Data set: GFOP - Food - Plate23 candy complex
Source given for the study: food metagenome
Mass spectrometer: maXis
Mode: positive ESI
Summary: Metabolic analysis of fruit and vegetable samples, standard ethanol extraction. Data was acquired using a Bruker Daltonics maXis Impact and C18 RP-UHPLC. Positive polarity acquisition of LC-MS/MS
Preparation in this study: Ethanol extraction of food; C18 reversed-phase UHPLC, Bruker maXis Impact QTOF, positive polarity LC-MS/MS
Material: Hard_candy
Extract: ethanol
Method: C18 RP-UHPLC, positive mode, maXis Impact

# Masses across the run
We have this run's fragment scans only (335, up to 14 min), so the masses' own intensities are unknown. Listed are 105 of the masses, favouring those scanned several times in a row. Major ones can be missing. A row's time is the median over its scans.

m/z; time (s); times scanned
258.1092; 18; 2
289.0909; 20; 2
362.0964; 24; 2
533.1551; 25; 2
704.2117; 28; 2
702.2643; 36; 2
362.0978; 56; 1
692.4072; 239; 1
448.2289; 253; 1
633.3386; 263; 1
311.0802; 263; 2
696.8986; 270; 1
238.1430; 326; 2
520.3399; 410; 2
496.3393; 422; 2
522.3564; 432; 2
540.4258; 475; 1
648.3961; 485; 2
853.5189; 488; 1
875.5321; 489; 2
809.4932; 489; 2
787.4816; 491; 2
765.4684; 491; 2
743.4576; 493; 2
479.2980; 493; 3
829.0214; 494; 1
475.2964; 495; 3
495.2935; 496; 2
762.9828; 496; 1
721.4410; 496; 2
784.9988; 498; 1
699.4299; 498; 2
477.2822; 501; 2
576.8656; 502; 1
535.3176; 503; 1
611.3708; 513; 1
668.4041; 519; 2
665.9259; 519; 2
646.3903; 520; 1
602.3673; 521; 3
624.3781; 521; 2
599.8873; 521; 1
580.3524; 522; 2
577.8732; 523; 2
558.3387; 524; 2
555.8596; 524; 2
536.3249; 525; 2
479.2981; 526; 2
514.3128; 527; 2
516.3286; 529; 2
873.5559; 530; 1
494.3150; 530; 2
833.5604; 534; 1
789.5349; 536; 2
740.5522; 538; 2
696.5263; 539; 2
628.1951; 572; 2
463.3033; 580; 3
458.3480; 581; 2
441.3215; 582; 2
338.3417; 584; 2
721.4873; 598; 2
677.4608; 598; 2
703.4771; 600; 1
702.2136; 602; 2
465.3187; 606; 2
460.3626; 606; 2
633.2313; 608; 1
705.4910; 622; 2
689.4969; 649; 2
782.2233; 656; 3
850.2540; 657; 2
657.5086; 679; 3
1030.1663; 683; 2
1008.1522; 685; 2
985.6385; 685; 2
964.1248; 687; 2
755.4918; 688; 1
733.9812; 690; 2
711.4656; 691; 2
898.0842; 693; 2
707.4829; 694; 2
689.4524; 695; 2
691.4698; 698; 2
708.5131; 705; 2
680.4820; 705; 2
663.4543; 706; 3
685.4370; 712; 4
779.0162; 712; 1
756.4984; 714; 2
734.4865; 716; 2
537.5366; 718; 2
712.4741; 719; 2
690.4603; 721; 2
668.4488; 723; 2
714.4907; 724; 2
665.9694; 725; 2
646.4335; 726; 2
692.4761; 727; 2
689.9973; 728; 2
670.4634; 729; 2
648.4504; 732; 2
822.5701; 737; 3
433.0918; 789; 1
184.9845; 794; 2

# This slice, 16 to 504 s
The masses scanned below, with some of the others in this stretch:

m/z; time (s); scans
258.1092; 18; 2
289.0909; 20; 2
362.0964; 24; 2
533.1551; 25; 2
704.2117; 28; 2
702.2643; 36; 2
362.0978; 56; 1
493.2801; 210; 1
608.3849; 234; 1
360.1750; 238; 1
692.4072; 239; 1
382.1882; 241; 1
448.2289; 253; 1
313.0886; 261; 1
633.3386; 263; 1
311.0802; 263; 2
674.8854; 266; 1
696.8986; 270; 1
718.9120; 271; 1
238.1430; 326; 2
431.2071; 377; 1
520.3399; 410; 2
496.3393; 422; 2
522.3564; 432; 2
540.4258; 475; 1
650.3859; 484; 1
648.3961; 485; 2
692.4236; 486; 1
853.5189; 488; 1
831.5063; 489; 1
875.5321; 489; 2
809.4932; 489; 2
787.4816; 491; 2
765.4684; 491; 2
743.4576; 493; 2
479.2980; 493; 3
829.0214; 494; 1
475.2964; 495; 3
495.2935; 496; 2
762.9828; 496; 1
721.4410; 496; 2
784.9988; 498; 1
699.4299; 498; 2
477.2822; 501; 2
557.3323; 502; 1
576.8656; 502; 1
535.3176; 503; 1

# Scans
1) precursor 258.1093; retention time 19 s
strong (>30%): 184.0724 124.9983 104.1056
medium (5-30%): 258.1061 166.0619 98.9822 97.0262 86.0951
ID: Putatively Glycero-3-phosphocholine (C8H20NO6P, [M+H]+): C[N+](C)(C)CCOP(=O)([O-])OCC(O)CO.
Fragment ions:
m/z 258.1061 C8H21NO6P+ precursor
m/z 184.0724 C5H15NO4P+ phosphocholine head group
m/z 166.0619 C5H13NO3P+ (C3H8O3 lost)
m/z 124.9983 C2H6O4P+
m/z 104.1056 C5H14NO+ choline
m/z 86.0951 C5H12N+

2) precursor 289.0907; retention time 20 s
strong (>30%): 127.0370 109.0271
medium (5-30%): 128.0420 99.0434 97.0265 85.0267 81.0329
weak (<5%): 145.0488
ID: Composition C12H17O8+; not identified further.
Fragment ions:
m/z 145.0488 C6H9O4+
m/z 127.0370 C6H7O3+
m/z 109.0271 C6H5O2+
m/z 99.0434 C5H7O2+
m/z 97.0265 C5H5O2+
m/z 85.0267 C4H5O2+
m/z 81.0329 C5H5O+

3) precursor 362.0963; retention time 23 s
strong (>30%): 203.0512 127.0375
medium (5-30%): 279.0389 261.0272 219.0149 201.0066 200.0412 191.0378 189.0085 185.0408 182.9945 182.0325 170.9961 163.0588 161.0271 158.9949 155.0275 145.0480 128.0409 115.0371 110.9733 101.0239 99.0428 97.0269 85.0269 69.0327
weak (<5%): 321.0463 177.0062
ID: Precursor loses C6H10O5 to 200.0412. Small ions: 115.0371 C5H7O3+, 85.0269 C4H5O2+. Formula: undetermined. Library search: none.

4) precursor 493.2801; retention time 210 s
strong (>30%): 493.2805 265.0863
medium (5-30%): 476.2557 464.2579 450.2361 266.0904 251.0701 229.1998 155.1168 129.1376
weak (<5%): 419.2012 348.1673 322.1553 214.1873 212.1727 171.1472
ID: Candidate ion formulas, none certain: C28H37N4O4+ 0.52. If C28H37N4O4+: fragments: 450.2361 C26H32N3O4+, 348.1673 C21H22N3O2+, 229.1998 C11H25N4O+, 212.1727 C11H22N3O+, 171.1472 C9H19N2O+, 155.1168 C8H15N2O+, 129.1376 C7H17N2+. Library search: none.

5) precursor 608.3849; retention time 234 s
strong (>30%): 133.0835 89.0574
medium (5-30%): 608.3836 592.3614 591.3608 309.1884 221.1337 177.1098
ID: Best ion formula, uncertain: C26H58NO14+. This spectrum alone may not be enough to confirm it. Some main peaks are unassigned, so the spectrum may be mixed.

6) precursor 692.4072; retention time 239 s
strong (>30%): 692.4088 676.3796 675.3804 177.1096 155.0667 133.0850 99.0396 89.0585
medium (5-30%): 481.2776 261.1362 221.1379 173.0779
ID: Small ions: 133.0850 C6H13O3+, 89.0585 C4H9O2+. Formula: undetermined. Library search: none.

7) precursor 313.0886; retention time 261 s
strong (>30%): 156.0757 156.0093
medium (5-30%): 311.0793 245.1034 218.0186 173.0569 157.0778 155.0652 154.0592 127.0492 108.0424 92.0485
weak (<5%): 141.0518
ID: Small ions: 154.0592 C6H8N3O2+, 92.0485 C6H6N+. Formula: undetermined. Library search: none.

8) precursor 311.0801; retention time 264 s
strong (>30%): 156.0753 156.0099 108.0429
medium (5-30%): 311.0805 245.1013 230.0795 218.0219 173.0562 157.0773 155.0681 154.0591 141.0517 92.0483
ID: [M+H]+ of C12H14N4O4S, probably Sulfadimethoxine, COc1cc(NS(=O)(=O)c2ccc(N)cc2)nc(OC)n1.
Candidates for C12H14N4O4S [M+H]+, with the chance of each:
Sulfadimethoxine, COc1cc(NS(=O)(=O)c2ccc(N)cc2)nc(OC)n1 0.79
sulphamoprine, COc1cc(OC)nc(NS(=O)(=O)c2ccc(N)cc2)n1 0.09
Sulfadoxine, COc1ncnc(NS(=O)(=O)c2ccc(N)cc2)c1OC 0.05
something else 0.07
Fragment ions:
m/z 311.0805 C12H15N4O4S+ precursor
m/z 245.1013 C12H13N4O2+ (H2O2S lost)
m/z 218.0219 C6H8N3O4S+ (C6H7N lost)
m/z 156.0753 C6H10N3O2+
m/z 156.0099 C6H6NO2S+
m/z 155.0681 C8H11O3+
m/z 154.0591 C6H8N3O2+
m/z 108.0429 C6H6NO+
m/z 92.0483 C6H6N+

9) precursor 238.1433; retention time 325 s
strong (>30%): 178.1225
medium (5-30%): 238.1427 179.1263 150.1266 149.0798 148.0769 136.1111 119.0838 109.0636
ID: Composition C13H20NO3+; not identified further. A better scan would help confirm this.

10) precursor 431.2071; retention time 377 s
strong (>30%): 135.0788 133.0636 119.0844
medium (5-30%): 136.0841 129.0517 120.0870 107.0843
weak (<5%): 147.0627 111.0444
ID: Best ion formula, uncertain: C24H31O7+.
Fragment ions:
m/z 135.0788 C9H11O+
m/z 133.0636 C9H9O+
m/z 119.0844 C9H11+
m/z 107.0843 C8H11+

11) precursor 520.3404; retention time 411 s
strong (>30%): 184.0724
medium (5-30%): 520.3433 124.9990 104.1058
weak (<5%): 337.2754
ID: LPC 18:2, C26H50NO7P, [M+H]+; lysophosphatidylcholine by its class-specific fragments.
Fragment ions:
m/z 184.0724 C5H15NO4P+
m/z 124.9990 C2H6O4P+
m/z 104.1058 C5H14NO+

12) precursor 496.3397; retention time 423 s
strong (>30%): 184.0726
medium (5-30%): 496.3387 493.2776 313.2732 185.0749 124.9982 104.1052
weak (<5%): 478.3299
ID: lysophosphatidylcholine; LPC 16:0; C24H50NO7P; [M+H]+. The spectrum gives chain length, not branching or attachment site.
Fragment ions:
m/z 496.3387 C24H51NO7P+ precursor
m/z 184.0726 C5H15NO4P+
m/z 124.9982 C2H6O4P+
m/z 104.1052 C5H14NO+

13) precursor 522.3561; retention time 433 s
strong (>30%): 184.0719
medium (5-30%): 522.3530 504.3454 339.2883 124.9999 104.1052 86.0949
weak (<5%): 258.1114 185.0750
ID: lysophosphatidylcholine; LPC 18:1; C26H52NO7P; [M+H]+.
Fragment ions:
m/z 522.3530 C26H53NO7P+ precursor
m/z 184.0719 C5H15NO4P+
m/z 104.1052 C5H14NO+
m/z 86.0949 C5H12N+

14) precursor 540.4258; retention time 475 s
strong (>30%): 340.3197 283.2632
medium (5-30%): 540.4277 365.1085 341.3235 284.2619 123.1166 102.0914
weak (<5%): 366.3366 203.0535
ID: Likely formula C31H57NO6 ([M+H]+, ion C31H58NO6+).
Candidates for C31H57NO6 [M+H]+, with the chance of each:
CCCCCCCCCCCCCCCC(=O)OCCN1C(C)(C)CC(OC(=O)CCC(=O)O)CC1(C)C (in silico) 0.23
something else 0.77
Fragment ions:
m/z 340.3197 C21H42NO2+
m/z 203.0535 C8H11O6+
m/z 123.1166 C9H15+
m/z 102.0914 C5H12NO+

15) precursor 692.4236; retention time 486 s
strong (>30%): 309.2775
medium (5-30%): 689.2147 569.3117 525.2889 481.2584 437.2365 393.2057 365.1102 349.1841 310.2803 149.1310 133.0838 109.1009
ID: Small ions: 149.1310 C11H17+, 109.1009 C8H13+. Formula: undetermined. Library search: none.

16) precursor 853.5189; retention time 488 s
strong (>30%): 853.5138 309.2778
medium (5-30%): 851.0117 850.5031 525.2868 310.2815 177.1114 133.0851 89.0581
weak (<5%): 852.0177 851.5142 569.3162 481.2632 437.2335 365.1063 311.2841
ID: Small ions: 133.0851 C6H13O3+, 89.0581 C4H9O2+. Formula: undetermined. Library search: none.

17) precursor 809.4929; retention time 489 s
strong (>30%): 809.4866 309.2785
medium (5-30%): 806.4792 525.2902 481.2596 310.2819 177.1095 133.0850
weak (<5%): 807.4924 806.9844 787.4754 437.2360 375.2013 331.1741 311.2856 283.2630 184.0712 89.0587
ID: Small ions: 133.0850 C6H13O3+, 89.0587 C4H9O2+. Formula: undetermined. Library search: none.

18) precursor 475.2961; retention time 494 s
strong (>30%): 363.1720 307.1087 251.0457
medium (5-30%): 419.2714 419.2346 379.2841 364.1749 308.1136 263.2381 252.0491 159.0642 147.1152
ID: Likely formula C28H43O4P ([M+H]+, ion C28H44O4P+).

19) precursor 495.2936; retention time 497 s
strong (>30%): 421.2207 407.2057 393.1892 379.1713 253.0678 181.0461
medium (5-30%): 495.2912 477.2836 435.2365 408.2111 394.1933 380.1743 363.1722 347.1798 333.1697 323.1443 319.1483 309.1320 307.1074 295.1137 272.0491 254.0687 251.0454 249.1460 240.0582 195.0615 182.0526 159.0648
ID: Best ion formula, uncertain: C25H44NaO8+. Another ion of the same compound would help confirm this.

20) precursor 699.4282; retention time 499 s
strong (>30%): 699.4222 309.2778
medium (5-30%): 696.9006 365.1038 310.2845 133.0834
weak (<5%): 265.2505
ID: Candidate ion formulas, none certain: C42H56FN4O4+ 0.15. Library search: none.

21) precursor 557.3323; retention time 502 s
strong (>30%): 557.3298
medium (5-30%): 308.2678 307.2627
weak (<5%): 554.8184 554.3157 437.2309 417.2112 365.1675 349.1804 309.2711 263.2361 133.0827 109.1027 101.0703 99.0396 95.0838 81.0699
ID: Small ions: 101.0703 C4H9N2O+, 95.0838 C7H11+, 81.0699 C6H9+. Formula: undetermined. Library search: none.

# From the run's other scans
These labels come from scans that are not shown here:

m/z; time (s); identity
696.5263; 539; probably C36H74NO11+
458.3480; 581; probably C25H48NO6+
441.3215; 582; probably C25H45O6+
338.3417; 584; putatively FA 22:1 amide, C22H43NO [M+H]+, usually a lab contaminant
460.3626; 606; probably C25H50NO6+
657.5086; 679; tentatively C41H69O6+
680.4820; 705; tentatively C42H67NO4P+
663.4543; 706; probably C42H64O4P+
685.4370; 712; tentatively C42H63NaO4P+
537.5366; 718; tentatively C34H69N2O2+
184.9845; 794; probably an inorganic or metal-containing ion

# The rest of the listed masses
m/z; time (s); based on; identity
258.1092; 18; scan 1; putatively Glycero-3-phosphocholine, C8H20NO6P [M+H]+
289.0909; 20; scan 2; C12H17O8+
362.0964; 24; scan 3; unknown
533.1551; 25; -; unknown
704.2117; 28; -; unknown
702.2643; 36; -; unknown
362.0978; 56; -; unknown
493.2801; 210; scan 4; unknown
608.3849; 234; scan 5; tentatively C26H58NO14+ (the spectrum may be mixed)
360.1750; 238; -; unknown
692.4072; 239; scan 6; unknown
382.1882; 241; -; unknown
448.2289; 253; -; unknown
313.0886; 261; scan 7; unknown
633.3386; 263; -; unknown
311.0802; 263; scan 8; likely Sulfadimethoxine, C12H14N4O4S [M+H]+, often an added standard
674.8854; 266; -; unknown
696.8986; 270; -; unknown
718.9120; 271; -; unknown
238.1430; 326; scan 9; probably C13H20NO3+
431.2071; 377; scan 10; tentatively C24H31O7+
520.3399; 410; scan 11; LPC 18:2, C26H50NO7P [M+H]+
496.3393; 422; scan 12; LPC 16:0, C24H50NO7P [M+H]+
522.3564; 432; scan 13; LPC 18:1, C26H52NO7P [M+H]+
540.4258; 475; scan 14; probably C31H57NO6 [M+H]+
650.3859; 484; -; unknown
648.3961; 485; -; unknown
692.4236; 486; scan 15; unknown
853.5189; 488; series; likely a PEG-type polymer or detergent, one of a series 44.026 Da apart in neutral mass
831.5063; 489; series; likely a PEG-type polymer or detergent, one of a series 44.026 Da apart in neutral mass
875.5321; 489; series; likely a PEG-type polymer or detergent, one of a series 44.026 Da apart in neutral mass
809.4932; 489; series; likely a PEG-type polymer or detergent, one of a series 44.026 Da apart in neutral mass
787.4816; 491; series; likely a PEG-type polymer or detergent, one of a series 44.026 Da apart in neutral mass
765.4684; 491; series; likely a PEG-type polymer or detergent, one of a series 44.026 Da apart in neutral mass
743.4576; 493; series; likely a PEG-type polymer or detergent, one of a series 44.026 Da apart in neutral mass
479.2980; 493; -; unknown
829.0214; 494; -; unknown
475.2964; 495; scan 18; probably C28H43O4P [M+H]+
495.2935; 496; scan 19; tentatively C25H44NaO8+
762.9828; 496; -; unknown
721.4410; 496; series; likely a PEG-type polymer or detergent, one of a series 44.026 Da apart in neutral mass
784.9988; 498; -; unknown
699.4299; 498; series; likely a PEG-type polymer or detergent, one of a series 44.026 Da apart in neutral mass
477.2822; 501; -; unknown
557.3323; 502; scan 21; unknown
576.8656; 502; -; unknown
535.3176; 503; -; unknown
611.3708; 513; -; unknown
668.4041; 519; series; likely a PEG-type polymer or detergent, one of a series 44.026 Da apart in neutral mass
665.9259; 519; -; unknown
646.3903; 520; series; likely a PEG-type polymer or detergent, one of a series 44.026 Da apart in neutral mass
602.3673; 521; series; likely a PEG-type polymer or detergent, one of a series 44.026 Da apart in neutral mass
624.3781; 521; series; likely a PEG-type polymer or detergent, one of a series 44.026 Da apart in neutral mass
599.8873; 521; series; likely a PEG-type polymer or detergent, one of a series 44.026 Da apart in neutral mass
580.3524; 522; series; likely a PEG-type polymer or detergent, one of a series 44.026 Da apart in neutral mass
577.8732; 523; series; likely a PEG-type polymer or detergent, one of a series 44.026 Da apart in neutral mass
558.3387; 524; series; likely a PEG-type polymer or detergent, one of a series 44.026 Da apart in neutral mass
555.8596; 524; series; likely a PEG-type polymer or detergent, one of a series 44.026 Da apart in neutral mass
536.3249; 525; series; likely a PEG-type polymer or detergent, one of a series 44.026 Da apart in neutral mass
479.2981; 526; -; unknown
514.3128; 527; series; likely a PEG-type polymer or detergent, one of a series 44.026 Da apart in neutral mass
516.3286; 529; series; likely a PEG-type polymer or detergent, one of a series 44.026 Da apart in neutral mass
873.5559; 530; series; likely a PEG-type polymer or detergent, one of a series 44.026 Da apart in neutral mass
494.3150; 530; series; likely a PEG-type polymer or detergent, one of a series 44.026 Da apart in neutral mass
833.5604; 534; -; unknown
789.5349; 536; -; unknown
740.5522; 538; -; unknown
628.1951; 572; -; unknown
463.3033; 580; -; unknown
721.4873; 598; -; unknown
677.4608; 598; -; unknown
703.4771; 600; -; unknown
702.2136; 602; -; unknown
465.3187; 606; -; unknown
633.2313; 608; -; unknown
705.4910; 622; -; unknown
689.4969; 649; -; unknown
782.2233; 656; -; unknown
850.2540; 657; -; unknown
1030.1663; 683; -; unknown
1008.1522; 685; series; likely a PEG-type polymer or detergent, one of a series 44.026 Da apart in neutral mass
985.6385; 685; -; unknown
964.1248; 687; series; likely a PEG-type polymer or detergent, one of a series 44.026 Da apart in neutral mass
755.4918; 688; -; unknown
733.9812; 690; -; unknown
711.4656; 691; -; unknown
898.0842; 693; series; likely a PEG-type polymer or detergent, one of a series 44.026 Da apart in neutral mass
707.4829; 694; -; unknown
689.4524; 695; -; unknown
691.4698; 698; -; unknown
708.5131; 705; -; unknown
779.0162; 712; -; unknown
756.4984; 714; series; likely a PEG-type polymer or detergent, one of a series 44.026 Da apart in neutral mass
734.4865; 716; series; likely a PEG-type polymer or detergent, one of a series 44.026 Da apart in neutral mass
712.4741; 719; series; likely a PEG-type polymer or detergent, one of a series 44.026 Da apart in neutral mass
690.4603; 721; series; likely a PEG-type polymer or detergent, one of a series 44.026 Da apart in neutral mass
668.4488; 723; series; likely a PEG-type polymer or detergent, one of a series 44.026 Da apart in neutral mass
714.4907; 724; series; likely a PEG-type polymer or detergent, one of a series 44.026 Da apart in neutral mass
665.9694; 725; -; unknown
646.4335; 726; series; likely a PEG-type polymer or detergent, one of a series 44.026 Da apart in neutral mass
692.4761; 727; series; likely a PEG-type polymer or detergent, one of a series 44.026 Da apart in neutral mass
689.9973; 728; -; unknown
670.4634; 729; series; likely a PEG-type polymer or detergent, one of a series 44.026 Da apart in neutral mass
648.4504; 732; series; likely a PEG-type polymer or detergent, one of a series 44.026 Da apart in neutral mass
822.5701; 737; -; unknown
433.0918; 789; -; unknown